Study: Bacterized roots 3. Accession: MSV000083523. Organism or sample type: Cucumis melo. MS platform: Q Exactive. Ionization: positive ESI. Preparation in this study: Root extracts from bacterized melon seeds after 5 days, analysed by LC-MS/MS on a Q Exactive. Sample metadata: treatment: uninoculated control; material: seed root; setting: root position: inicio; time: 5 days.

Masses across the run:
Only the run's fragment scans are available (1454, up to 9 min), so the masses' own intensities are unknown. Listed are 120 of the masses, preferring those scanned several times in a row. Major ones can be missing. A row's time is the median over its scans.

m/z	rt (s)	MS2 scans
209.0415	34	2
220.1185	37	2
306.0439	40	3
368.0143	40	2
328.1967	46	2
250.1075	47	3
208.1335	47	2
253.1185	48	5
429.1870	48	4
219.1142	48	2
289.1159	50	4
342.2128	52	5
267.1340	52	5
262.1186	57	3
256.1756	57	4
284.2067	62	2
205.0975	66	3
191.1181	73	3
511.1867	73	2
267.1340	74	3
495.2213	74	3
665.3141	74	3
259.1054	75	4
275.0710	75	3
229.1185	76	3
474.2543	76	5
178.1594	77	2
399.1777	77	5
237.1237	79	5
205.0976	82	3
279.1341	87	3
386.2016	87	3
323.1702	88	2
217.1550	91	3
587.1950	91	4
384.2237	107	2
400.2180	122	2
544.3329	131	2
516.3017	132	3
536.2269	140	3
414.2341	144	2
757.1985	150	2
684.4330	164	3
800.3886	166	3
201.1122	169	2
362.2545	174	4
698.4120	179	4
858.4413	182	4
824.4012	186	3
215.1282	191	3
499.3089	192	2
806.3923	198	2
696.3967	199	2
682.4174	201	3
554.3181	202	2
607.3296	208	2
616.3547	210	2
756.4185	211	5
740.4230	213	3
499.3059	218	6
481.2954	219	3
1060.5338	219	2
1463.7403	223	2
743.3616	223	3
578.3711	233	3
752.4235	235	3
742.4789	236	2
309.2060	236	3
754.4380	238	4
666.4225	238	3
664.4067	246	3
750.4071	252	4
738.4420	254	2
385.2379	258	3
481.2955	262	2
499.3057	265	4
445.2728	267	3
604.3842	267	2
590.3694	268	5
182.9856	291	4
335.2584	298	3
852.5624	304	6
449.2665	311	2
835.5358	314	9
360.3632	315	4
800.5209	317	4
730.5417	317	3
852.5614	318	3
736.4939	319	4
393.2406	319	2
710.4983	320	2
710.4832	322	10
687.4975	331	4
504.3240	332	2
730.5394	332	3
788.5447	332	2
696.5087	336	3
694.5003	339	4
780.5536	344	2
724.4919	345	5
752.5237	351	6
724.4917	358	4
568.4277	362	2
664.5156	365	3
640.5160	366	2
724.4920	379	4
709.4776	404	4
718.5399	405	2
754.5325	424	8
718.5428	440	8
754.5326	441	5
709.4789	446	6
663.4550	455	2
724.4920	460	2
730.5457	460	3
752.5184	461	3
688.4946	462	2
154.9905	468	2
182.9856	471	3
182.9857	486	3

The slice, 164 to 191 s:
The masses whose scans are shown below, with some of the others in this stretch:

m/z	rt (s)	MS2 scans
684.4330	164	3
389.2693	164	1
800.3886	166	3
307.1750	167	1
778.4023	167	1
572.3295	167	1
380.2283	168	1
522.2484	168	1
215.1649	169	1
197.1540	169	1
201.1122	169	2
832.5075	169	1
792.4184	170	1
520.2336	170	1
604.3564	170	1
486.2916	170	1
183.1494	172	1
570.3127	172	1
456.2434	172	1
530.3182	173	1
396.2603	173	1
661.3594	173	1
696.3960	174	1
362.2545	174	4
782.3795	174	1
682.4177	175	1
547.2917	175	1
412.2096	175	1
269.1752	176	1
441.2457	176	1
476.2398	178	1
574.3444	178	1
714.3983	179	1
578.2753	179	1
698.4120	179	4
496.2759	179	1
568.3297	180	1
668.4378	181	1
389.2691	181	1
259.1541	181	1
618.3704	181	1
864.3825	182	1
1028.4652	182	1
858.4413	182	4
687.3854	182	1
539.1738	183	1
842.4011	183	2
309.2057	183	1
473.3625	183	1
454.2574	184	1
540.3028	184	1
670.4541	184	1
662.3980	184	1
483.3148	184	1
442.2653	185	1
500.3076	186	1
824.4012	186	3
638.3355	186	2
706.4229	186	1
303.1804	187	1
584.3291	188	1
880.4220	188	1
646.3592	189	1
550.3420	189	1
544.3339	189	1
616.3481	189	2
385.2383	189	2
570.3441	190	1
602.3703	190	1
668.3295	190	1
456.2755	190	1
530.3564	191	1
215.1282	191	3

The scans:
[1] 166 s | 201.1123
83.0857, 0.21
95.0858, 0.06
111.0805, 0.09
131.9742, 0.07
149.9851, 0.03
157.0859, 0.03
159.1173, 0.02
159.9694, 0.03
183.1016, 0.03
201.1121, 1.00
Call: Ion formula C10H17O4+; adduct and structure open. Confidence 0.99.
Peaks:
m/z 83.0857 C6H11+ loss of C4H6O4
m/z 95.0858 C7H11+ loss of C3H6O4
m/z 111.0805 C7H11O+ loss of C3H6O3
m/z 157.0859 C8H13O3+ loss of C2H4O
m/z 183.1016 C10H15O3+ loss of H2O
m/z 201.1121 C10H17O4+ (precursor)

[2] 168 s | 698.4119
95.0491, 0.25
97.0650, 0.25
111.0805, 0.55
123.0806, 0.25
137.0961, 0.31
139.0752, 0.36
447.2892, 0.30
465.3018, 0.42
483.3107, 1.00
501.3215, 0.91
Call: Ion formula C36H60NO12+; adduct and structure open. Confidence 0.95. Likely class: Steroids and steroid derivatives.
Peaks:
m/z 95.0491 C6H7O+
m/z 97.0650 C6H9O+
m/z 111.0805 C7H11O+
m/z 123.0806 C8H11O+
m/z 137.0961 C9H13O+
m/z 139.0752 C8H11O2+
m/z 501.3215 C30H45O6+ loss of C6H15NO6

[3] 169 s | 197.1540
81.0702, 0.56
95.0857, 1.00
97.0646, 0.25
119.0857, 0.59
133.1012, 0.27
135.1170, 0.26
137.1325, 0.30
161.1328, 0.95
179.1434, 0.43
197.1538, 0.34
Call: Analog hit: 3-hydroxylauric acid | CCCCCCCCCC(O)CC(=O)O | [M+H-H2O]+ | delta -2.0157 | -H2. Ion formula C12H21O2+. The link is tentative.
Peaks:
m/z 81.0702 C6H9+ loss of C6H12O2
m/z 95.0857 C7H11+ loss of C5H10O2
m/z 97.0646 C6H9O+ loss of C6H12O
m/z 119.0857 C9H11+
m/z 133.1012 C10H13+
m/z 135.1170 C10H15+ loss of C2H6O2
m/z 137.1325 C10H17+ loss of C2H4O2
m/z 161.1328 C12H17+ loss of 2 H2O
m/z 179.1434 C12H19O+ loss of H2O
m/z 197.1538 C12H21O2+ (precursor)

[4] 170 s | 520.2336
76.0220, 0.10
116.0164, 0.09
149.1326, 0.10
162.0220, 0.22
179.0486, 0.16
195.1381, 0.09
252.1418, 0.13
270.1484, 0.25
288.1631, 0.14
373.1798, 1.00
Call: Likely formula C22H37N3O9S ([M+H]+, ion C22H38N3O9S+). Confidence 0.91. Likely class: Carboxylic acids and derivatives.
Peaks:
m/z 76.0220 C2H6NS+
m/z 116.0164 C4H6NOS+
m/z 149.1326 C11H17+
m/z 162.0220 C5H8NO3S+
m/z 195.1381 C12H19O2+
m/z 252.1418 C14H22NOS+
m/z 288.1631 C14H26NO3S+
m/z 373.1798 C17H29N2O5S+ loss of C5H9NO4

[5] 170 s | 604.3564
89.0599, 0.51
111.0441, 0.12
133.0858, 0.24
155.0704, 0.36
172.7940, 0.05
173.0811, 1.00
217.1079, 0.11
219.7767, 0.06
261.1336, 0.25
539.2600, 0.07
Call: [M+NH4]+ of C26H50O14; a weak lead is O=C(O)CCCCC(=O)OCCOCCOCCOCCOCCOCCOCCOCCOCCOCCO or something close to it. Confidence 0.51.
Peaks:
m/z 89.0599 C4H9O2+
m/z 111.0441 C6H7O2+
m/z 133.0858 C6H13O3+
m/z 155.0704 C8H11O3+
m/z 173.0811 C8H13O4+
m/z 217.1079 C10H17O5+
m/z 261.1336 C12H21O6+
Ranked candidates for C26H50O14 [M+NH4]+:
O=C(O)CCCCC(=O)OCCOCCOCCOCCOCCOCCOCCOCCOCCOCCO, p=0.43
other, p=0.57

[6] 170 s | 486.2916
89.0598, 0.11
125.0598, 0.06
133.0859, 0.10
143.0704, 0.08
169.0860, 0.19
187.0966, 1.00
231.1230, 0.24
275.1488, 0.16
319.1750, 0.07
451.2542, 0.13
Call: Likely formula C21H40O11 ([M+NH4]+, ion C21H44NO11+). Confidence 0.95.
Peaks:
m/z 89.0598 C4H9O2+
m/z 125.0598 C7H9O2+
m/z 133.0859 C6H13O3+
m/z 143.0704 C7H11O3+
m/z 169.0860 C9H13O3+
m/z 187.0966 C9H15O4+
m/z 231.1230 C11H19O5+
m/z 451.2542 C21H39O10+ loss of H2O + NH3
Ranked candidates for C21H40O11 [M+NH4]+:
O=C(O)CCCCCC(=O)OCCOCCOCCOCCOCCOCCOCCO (in silico), p=0.16
other, p=0.84

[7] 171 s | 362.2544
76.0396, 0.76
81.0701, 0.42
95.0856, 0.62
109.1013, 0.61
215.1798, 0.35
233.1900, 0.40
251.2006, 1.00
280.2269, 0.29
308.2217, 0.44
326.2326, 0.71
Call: Likely formula C18H35NO6 ([M+H]+, ion C18H36NO6+). Confidence 0.99. Likely class: Carboxylic acids and derivatives.
Peaks:
m/z 76.0396 C2H6NO2+
m/z 81.0701 C6H9+
m/z 95.0856 C7H11+
m/z 109.1013 C8H13+
m/z 215.1798 C16H23+
m/z 233.1900 C16H25O+
m/z 251.2006 C16H27O2+
m/z 280.2269 C17H30NO2+
m/z 308.2217 C18H30NO3+ loss of 3 H2O
m/z 326.2326 C18H32NO4+ loss of 2 H2O
Ranked candidates for C18H35NO6 [M+H]+:
O=C(O)CNC(=O)CCCCCCCC(O)C(O)CCCCCCO (in silico), p=0.16
other, p=0.84

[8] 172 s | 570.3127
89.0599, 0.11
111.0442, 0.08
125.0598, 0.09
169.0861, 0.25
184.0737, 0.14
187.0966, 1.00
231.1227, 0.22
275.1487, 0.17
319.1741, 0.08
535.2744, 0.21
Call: Level 4: C25H44O13 | [M+NH4]+.
Peaks:
m/z 89.0599 C4H9O2+
m/z 111.0442 C6H7O2+
m/z 125.0598 C7H9O2+
m/z 169.0861 C9H13O3+
m/z 187.0966 C9H15O4+
m/z 231.1227 C11H19O5+
m/z 275.1487 C13H23O6+
m/z 319.1741 C15H27O7+
m/z 535.2744 C25H43O12+ loss of H2O + NH3

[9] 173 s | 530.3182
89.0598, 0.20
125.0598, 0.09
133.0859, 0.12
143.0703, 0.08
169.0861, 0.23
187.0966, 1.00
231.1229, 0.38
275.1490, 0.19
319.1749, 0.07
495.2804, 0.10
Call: Likely formula C23H44O12 ([M+NH4]+, ion C23H48NO12+). Confidence 0.98.
Peaks:
m/z 89.0598 C4H9O2+
m/z 125.0598 C7H9O2+
m/z 133.0859 C6H13O3+
m/z 143.0703 C7H11O3+
m/z 169.0861 C9H13O3+
m/z 187.0966 C9H15O4+
m/z 231.1229 C11H19O5+
m/z 275.1490 C13H23O6+
m/z 495.2804 C23H43O11+ loss of H2O + NH3
Ranked candidates for C23H44O12 [M+NH4]+:
O=C(O)CCCCCC(=O)OCCOCCOCCOCCOCCOCCOCCOCCO (in silico), p=0.16
other, p=0.84

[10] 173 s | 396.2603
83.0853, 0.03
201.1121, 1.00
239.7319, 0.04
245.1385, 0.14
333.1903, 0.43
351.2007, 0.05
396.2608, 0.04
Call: Tentative formulas, best first: C18H38NO8+, score 0.56. The first would be C18H34O8 as [M+NH4]+. Assuming C18H38NO8+: assigned ions: 351.2007 C16H31O8+, 333.1903 C16H29O7+, 201.1121 C10H17O4+.

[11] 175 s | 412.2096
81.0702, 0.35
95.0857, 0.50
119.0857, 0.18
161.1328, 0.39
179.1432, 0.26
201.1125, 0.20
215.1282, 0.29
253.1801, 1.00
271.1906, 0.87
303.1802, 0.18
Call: Tentative formulas, best first: C19H30N3O7+, score 0.11; C17H35NO8P+, score 0.08. Losses from the precursor: C2H8NO4P to 271.1906. By mass alone: 161.1328 C12H17+, 119.0857 C9H11+, 95.0857 C7H11+, 81.0702 C6H9+.

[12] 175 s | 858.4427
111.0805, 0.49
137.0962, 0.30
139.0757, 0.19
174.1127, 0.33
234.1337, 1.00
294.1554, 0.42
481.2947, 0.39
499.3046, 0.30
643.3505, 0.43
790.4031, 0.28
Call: By mass alone: 174.1127 C8H16NO3+, 139.0757 C8H11O2+, 137.0962 C9H13O+, 111.0805 C7H11O+.

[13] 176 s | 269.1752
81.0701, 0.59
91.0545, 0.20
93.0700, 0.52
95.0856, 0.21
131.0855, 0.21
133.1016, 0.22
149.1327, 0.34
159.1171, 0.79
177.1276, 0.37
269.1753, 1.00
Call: Ion formula C15H25O4+; adduct and structure open. Confidence 1.00.
Peaks:
m/z 81.0701 C6H9+ loss of C9H16O4
m/z 91.0545 C7H7+ loss of C8H18O4
m/z 93.0700 C7H9+ loss of C8H16O4
m/z 95.0856 C7H11+ loss of C8H14O4
m/z 131.0855 C10H11+
m/z 133.1016 C10H13+ loss of C5H12O4
m/z 149.1327 C11H17+ loss of C4H8O4
m/z 159.1171 C12H15+
m/z 177.1276 C12H17O+ loss of C3H8O3
m/z 269.1753 C15H25O4+ (precursor)

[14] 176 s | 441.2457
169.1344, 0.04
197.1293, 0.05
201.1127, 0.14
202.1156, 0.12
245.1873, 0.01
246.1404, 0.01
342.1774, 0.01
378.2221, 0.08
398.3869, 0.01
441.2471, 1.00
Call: Ion formula probably C21H38NaO8+. This scan alone may not settle the call.

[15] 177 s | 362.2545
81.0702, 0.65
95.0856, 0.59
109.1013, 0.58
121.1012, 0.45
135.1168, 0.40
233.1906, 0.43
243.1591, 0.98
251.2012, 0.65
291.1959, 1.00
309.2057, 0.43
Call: Likely formula C18H35NO6 ([M+H]+, ion C18H36NO6+). Confidence 0.82.
Peaks:
m/z 81.0702 C6H9+
m/z 95.0856 C7H11+
m/z 109.1013 C8H13+
m/z 121.1012 C9H13+
m/z 135.1168 C10H15+
m/z 233.1906 C16H25O+
m/z 243.1591 C13H23O4+ loss of C5H13NO2
m/z 251.2012 C16H27O2+
m/z 291.1959 C18H27O3+
m/z 309.2057 C18H29O4+ loss of 2 H2O + NH3
Ranked candidates:
O=C(O)CNC(=O)CCCCCCCC(O)C(O)CCCCCCO as [M+H]+ (in silico), p=0.14
delta14-10-PhytoF, CCC(O)C=CC1OC(C(O)CCCCCCCC(=O)O)CC1O as [M+NH4]+, p=0.09
delta14-9-PhytoF, CCC(O)C=CC(O)C1CC(O)C(CCCCCCCC(=O)O)O1 as [M+NH4]+, p=0.05
other, p=0.72

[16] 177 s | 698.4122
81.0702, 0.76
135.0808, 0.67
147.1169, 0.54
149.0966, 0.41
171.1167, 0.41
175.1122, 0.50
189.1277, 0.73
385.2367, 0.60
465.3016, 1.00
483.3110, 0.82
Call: Likely formula C36H56O12 ([M+NH4]+, ion C36H60NO12+). Confidence 0.98. Likely class: Steroids and steroid derivatives.
Peaks:
m/z 81.0702 C6H9+
m/z 135.0808 C9H11O+
m/z 147.1169 C11H15+
m/z 149.0966 C10H13O+
m/z 171.1167 C13H15+
m/z 175.1122 C12H15O+
m/z 189.1277 C13H17O+
m/z 385.2367 C24H33O4+
Ranked candidates for C36H56O12 [M+NH4]+:
CC(=CC1CC(C)(O)C2C(CC3(C)C4C(O)C=C5C(CC(OC6OC(CO)C(O)C(O)C6O)C(O)C5(C)C)C4(C)C(=O)CC23C)O1)CO, p=0.07
CC(C)(O)C=CC(O)C(C)(O)C1C(O)CC2(C)C3CC=C4C(CC(OC5OC(CO)C(O)C(O)C5O)C(=O)C4(C)C)C3(C)C(=O)CC12C (in silico), p=0.06
other, p=0.87

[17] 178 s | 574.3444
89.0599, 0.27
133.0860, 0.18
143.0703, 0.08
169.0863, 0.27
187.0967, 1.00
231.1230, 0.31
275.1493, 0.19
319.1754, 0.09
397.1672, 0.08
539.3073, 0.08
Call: Likely formula C25H48O13 ([M+NH4]+, ion C25H52NO13+). Confidence 0.97.
Peaks:
m/z 89.0599 C4H9O2+
m/z 133.0860 C6H13O3+
m/z 143.0703 C7H11O3+
m/z 169.0863 C9H13O3+
m/z 187.0967 C9H15O4+
m/z 231.1230 C11H19O5+
m/z 275.1493 C13H23O6+
m/z 539.3073 C25H47O12+ loss of H2O + NH3
Ranked candidates for C25H48O13 [M+NH4]+:
O=C(O)CCCCCC(=O)OCCOCCOCCOCCOCCOCCOCCOCCOCCO (in silico), p=0.19
other, p=0.81

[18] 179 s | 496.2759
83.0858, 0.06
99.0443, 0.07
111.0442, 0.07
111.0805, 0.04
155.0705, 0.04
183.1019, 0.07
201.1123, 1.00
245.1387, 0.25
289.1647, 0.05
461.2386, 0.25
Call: Tentative formulas, best first: C22H42NO11+, score 0.89. The first would be C22H38O11 as [M+NH4]+. Assuming C22H42NO11+: peaks explained: 461.2386 C22H37O10+, 289.1647 C14H25O6+, 245.1387 C12H21O5+, 201.1123 C10H17O4+, 183.1019 C10H15O3+, 155.0705 C8H11O3+, 111.0805 C7H11O+, 111.0442 C6H7O2+, 99.0443 C5H7O2+, 83.0858 C6H11+. Losses from the precursor: H2O + NH3 to 461.2386.

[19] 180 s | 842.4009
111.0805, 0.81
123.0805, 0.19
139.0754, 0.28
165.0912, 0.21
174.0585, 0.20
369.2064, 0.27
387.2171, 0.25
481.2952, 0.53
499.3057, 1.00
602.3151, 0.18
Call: Ion formula probably C41H64NO15S+. Confidence 0.69.
Peaks:
m/z 111.0805 C7H11O+
m/z 123.0805 C8H11O+
m/z 139.0754 C8H11O2+
m/z 165.0912 C10H13O2+
m/z 174.0585 C7H12NO2S+
m/z 369.2064 C23H29O4+
m/z 387.2171 C23H31O5+
m/z 481.2952 C30H41O5+
m/z 499.3057 C30H43O6+
m/z 602.3151 C33H48NO7S+

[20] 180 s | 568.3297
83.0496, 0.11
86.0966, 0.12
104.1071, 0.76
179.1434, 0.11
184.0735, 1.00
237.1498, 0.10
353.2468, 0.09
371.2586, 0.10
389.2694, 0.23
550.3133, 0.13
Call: By mass alone: 104.1071 C5H14NO+, 86.0966 C5H12N+, 83.0496 C5H7O+. Possible markers: 104.1071 (choline).

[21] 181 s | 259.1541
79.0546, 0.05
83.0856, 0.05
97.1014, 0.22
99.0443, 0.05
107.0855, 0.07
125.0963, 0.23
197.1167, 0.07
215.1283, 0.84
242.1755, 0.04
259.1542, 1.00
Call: [M+H]+ of C13H22O5; best candidate, uncertain: 1,4,7-trioxacyclohexadecane-8,16-dione, O=C1CCCCCCCC(=O)OCCOCCO1. Confidence 0.55.
Peaks:
m/z 79.0546 C6H7+ loss of C7H16O5
m/z 83.0856 C6H11+ loss of C7H12O5
m/z 97.1014 C7H13+ loss of C6H10O5
m/z 99.0443 C5H7O2+ loss of C8H16O3
m/z 107.0855 C8H11+ loss of C5H12O5
m/z 125.0963 C8H13O+ loss of C5H10O4
m/z 197.1167 C11H17O3+ loss of C2H6O2
m/z 215.1283 C11H19O4+ loss of C2H4O
m/z 259.1542 C13H23O5+ (precursor)
Ranked candidates:
1,4,7-trioxacyclohexadecane-8,16-dione, O=C1CCCCCCCC(=O)OCCOCCO1 as [M+H]+, p=0.55
9-[2-(2-hydroxyethoxy)ethoxy]-9-oxononanoic acid, O=C(O)CCCCCCCC(=O)OCCOCCO as [M+H-H2O]+, p=0.05
bis(2-hydroxyethyl) nonanedioate, O=C(CCCCCCCC(=O)OCCO)OCCO as [M+H-H2O]+, p=0.04
other, p=0.36

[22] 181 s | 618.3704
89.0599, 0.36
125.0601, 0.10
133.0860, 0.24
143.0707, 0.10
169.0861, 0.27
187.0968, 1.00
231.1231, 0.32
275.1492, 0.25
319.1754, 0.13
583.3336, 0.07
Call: Likely formula C27H52O14 ([M+NH4]+, ion C27H56NO14+). Confidence 0.96.
Peaks:
m/z 89.0599 C4H9O2+
m/z 125.0601 C7H9O2+
m/z 133.0860 C6H13O3+
m/z 143.0707 C7H11O3+
m/z 169.0861 C9H13O3+
m/z 187.0968 C9H15O4+
m/z 231.1231 C11H19O5+
m/z 275.1492 C13H23O6+
m/z 319.1754 C15H27O7+
m/z 583.3336 C27H51O13+ loss of H2O + NH3
Ranked candidates for C27H52O14 [M+NH4]+:
O=C(O)CCCCCC(=O)OCCOCCOCCOCCOCCOCCOCCOCCOCCOCCO (in silico), p=0.16
other, p=0.84

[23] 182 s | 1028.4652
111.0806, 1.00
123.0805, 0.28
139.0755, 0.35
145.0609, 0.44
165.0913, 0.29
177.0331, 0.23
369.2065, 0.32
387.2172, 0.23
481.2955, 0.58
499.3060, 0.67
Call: Likely formula C48H73N3O19S ([M+H]+, ion C48H74N3O19S+). Confidence 0.73. Likely class: Steroids and steroid derivatives.
Peaks:
m/z 111.0806 C7H11O+
m/z 123.0805 C8H11O+
m/z 139.0755 C8H11O2+
m/z 145.0609 C5H9N2O3+
m/z 165.0913 C10H13O2+

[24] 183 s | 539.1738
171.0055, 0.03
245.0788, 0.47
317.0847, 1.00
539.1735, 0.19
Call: Likely formula C23H32O13 ([M+Na]+, ion C23H32NaO13+). Confidence 1.00.
Peaks:
m/z 245.0788 C12H14NaO4+
m/z 317.0847 C11H18NaO9+
m/z 539.1735 C23H32NaO13+ (precursor)

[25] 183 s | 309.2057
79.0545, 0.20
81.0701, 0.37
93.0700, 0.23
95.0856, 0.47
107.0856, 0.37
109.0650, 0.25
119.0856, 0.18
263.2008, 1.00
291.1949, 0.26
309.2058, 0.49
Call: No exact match. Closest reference: FA 18:2;O3 ([M+H-2H2O]+ 293.2111), shifted by +15.9949 (+O). Ion formula C18H29O4+. The link is tentative.
Peaks:
m/z 79.0545 C6H7+
m/z 81.0701 C6H9+
m/z 93.0700 C7H9+
m/z 95.0856 C7H11+
m/z 107.0856 C8H11+
m/z 109.0650 C7H9O+
m/z 119.0856 C9H11+ loss of C9H18O4
m/z 263.2008 C17H27O2+ loss of CH2O2
m/z 291.1949 C18H27O3+ loss of H2O
m/z 309.2058 C18H29O4+ (precursor)

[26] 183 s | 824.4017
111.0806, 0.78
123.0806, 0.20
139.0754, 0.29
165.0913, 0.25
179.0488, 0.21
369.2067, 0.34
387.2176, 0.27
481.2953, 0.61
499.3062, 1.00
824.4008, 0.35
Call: Ion formula probably C40H62N3O13S+. Confidence 0.52.
Peaks:
m/z 111.0806 C7H11O+
m/z 123.0806 C8H11O+
m/z 139.0754 C8H11O2+
m/z 165.0913 C10H13O2+
m/z 824.4008 C40H62N3O13S+ (precursor)

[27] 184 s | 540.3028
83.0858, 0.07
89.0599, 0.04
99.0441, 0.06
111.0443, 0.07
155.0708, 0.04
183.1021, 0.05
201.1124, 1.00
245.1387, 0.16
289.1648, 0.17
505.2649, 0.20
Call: Tentative formulas, best first: C24H46NO12+, score 0.86. The first would be C24H42O12 as [M+NH4]+. Assuming C24H46NO12+: peaks explained: 505.2649 C24H41O11+, 289.1648 C14H25O6+, 245.1387 C12H21O5+, 201.1124 C10H17O4+, 183.1021 C10H15O3+, 155.0708 C8H11O3+, 111.0443 C6H7O2+, 99.0441 C5H7O2+, 83.0858 C6H11+. Losses from the precursor: H2O + NH3 to 505.2649.

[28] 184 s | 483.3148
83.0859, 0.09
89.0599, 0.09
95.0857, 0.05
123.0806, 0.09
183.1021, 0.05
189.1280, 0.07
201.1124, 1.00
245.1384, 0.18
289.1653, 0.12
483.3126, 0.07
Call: By mass alone: 123.0806 C8H11O+, 95.0857 C7H11+, 89.0599 C4H9O2+, 83.0859 C6H11+.

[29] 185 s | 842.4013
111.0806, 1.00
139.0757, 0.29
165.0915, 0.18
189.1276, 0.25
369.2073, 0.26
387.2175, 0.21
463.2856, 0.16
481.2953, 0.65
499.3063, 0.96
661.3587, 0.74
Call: Ion formula probably C41H64NO15S+. Confidence 0.69.
Peaks:
m/z 111.0806 C7H11O+
m/z 139.0757 C8H11O2+
m/z 165.0915 C10H13O2+
m/z 189.1276 C13H17O+
m/z 369.2073 C23H29O4+
m/z 387.2175 C23H31O5+
m/z 463.2856 C30H39O4+
m/z 481.2953 C30H41O5+
m/z 499.3063 C30H43O6+

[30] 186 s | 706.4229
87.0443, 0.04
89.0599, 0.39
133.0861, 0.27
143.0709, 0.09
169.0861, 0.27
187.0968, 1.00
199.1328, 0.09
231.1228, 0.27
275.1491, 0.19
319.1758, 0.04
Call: Likely formula C31H60O16 ([M+NH4]+, ion C31H64NO16+). Confidence 0.88.
Peaks:
m/z 87.0443 C4H7O2+
m/z 89.0599 C4H9O2+
m/z 133.0861 C6H13O3+
m/z 143.0709 C7H11O3+
m/z 169.0861 C9H13O3+
m/z 187.0968 C9H15O4+
m/z 199.1328 C11H19O3+
m/z 231.1228 C11H19O5+
m/z 275.1491 C13H23O6+
m/z 319.1758 C15H27O7+
Ranked candidates for C31H60O16 [M+NH4]+:
O=C(O)CCCCCC(=O)OCCOCCOCCOCCOCCOCCOCCOCCOCCOCCOCCOCCO (in silico), p=0.12
O=C(CCCCCC(=O)OCCOCCOCCOCCOCCOCCO)OCCOCCOCCOCCOCCOCCO (in silico), p=0.04
other, p=0.84

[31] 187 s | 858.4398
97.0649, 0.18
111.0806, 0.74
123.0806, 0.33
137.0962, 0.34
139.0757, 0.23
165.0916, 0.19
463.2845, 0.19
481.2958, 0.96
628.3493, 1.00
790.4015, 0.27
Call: By mass alone: 165.0916 C10H13O2+, 139.0757 C8H11O2+, 137.0962 C9H13O+, 123.0806 C8H11O+, 111.0806 C7H11O+, 97.0649 C6H9O+.

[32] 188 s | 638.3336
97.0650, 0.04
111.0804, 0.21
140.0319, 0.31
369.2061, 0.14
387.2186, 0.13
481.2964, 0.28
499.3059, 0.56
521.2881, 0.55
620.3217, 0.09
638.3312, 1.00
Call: Tentative formulas, best first: C36H48NO9+, score 0.80. Assuming C36H48NO9+: assigned product ions: 620.3217 C36H46NO8+, 521.2881 C32H41O6+, 499.3059 C30H43O6+, 481.2964 C30H41O5+, 369.2061 C23H29O4+, 111.0804 C7H11O+, 97.0650 C6H9O+. Losses from the precursor: H2O to 620.3217.

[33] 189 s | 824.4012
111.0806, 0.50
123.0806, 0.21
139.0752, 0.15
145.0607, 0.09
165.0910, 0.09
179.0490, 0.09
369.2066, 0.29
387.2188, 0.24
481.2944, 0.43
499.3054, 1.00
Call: Ion formula probably C40H62N3O13S+. Confidence 0.52.
Peaks:
m/z 111.0806 C7H11O+
m/z 123.0806 C8H11O+
m/z 139.0752 C8H11O2+
m/z 145.0607 C5H9N2O3+
m/z 165.0910 C10H13O2+

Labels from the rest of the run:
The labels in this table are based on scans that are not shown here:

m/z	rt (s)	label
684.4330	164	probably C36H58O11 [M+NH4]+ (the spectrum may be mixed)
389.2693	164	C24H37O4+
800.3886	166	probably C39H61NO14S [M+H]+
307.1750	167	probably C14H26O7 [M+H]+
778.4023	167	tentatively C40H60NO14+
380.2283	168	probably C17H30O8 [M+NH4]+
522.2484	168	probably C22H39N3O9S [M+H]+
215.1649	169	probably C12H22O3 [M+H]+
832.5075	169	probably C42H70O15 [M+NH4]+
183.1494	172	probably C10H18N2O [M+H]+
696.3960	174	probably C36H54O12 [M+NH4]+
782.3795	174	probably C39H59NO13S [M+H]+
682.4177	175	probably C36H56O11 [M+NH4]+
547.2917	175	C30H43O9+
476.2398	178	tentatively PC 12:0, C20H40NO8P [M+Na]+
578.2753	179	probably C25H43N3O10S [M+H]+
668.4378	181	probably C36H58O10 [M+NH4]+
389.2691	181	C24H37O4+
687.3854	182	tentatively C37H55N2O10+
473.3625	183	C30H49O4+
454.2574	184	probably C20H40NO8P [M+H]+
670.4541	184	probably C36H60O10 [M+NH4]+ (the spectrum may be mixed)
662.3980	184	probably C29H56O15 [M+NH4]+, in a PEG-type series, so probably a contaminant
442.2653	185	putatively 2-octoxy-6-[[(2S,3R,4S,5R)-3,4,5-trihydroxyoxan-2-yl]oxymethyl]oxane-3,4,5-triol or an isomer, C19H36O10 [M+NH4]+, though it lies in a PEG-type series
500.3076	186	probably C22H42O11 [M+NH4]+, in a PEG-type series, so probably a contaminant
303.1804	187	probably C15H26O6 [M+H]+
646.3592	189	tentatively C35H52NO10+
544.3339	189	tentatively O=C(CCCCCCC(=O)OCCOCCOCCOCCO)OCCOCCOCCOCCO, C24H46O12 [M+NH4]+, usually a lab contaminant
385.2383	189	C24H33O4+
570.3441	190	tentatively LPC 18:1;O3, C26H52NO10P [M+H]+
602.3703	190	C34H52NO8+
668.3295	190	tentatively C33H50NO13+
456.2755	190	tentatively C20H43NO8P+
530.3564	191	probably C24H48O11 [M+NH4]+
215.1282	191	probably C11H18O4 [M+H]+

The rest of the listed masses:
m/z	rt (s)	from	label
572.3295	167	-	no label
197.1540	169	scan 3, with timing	probably [M+H-H2O]+ of the molecule that gives 215.1649 (C12H22O3)
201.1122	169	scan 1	C10H17O4+
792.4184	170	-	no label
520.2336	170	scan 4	probably C22H37N3O9S [M+H]+
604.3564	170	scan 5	tentatively O=C(O)CCCCC(=O)OCCOCCOCCOCCOCCOCCOCCOCCOCCOCCO or an isomer, C26H50O14 [M+NH4]+, usually a lab contaminant
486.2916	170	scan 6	probably C21H40O11 [M+NH4]+, in a PEG-type series, so probably a contaminant
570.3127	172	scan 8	probably C25H44O13 [M+NH4]+
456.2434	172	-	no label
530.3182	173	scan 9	probably C23H44O12 [M+NH4]+, in a PEG-type series, so probably a contaminant
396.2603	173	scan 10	no label
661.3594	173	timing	probably [M+H-H2O]+ of the molecule that gives 696.3960 (C36H54O12)
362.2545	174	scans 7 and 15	probably C18H35NO6 [M+H]+
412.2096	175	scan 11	no label
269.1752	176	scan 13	C15H25O4+
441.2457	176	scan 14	tentatively C21H38NaO8+
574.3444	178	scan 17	probably C25H48O13 [M+NH4]+, in a PEG-type series, so probably a contaminant
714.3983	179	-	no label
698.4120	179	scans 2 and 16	probably C36H56O12 [M+NH4]+
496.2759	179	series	likely an ethoxylated polymer, one of a series 44.026 Da apart in neutral mass
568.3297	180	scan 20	no label
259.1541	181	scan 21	tentatively 1,4,7-trioxacyclohexadecane-8,16-dione, C13H22O5 [M+H]+, usually a lab contaminant
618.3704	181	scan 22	probably C27H52O14 [M+NH4]+, in a PEG-type series, so probably a contaminant
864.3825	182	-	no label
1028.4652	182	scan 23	probably C48H73N3O19S [M+H]+
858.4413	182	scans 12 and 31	no label
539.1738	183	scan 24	probably C23H32O13 [M+Na]+
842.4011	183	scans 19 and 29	tentatively C41H64NO15S+
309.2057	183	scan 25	C18H29O4+
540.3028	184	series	likely an ethoxylated polymer, one of a series 44.026 Da apart in neutral mass
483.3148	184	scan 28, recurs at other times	no label (perhaps background, or a peak's tail)
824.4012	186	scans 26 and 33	tentatively C40H62N3O13S+
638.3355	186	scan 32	no label
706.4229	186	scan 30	probably C31H60O16 [M+NH4]+, in a PEG-type series, so probably a contaminant
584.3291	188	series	likely an ethoxylated polymer, one of a series 44.026 Da apart in neutral mass
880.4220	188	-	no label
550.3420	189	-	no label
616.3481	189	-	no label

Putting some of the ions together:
- At 169 s, 2 masses probably come from one molecule, C12H22O3: 215.1649 [M+H]+ and 197.1540 [M+H-H2O]+.
- At 174 s, 2 masses probably come from one molecule, C36H54O12: 696.3960 [M+NH4]+ and 661.3594 [M+H-H2O]+.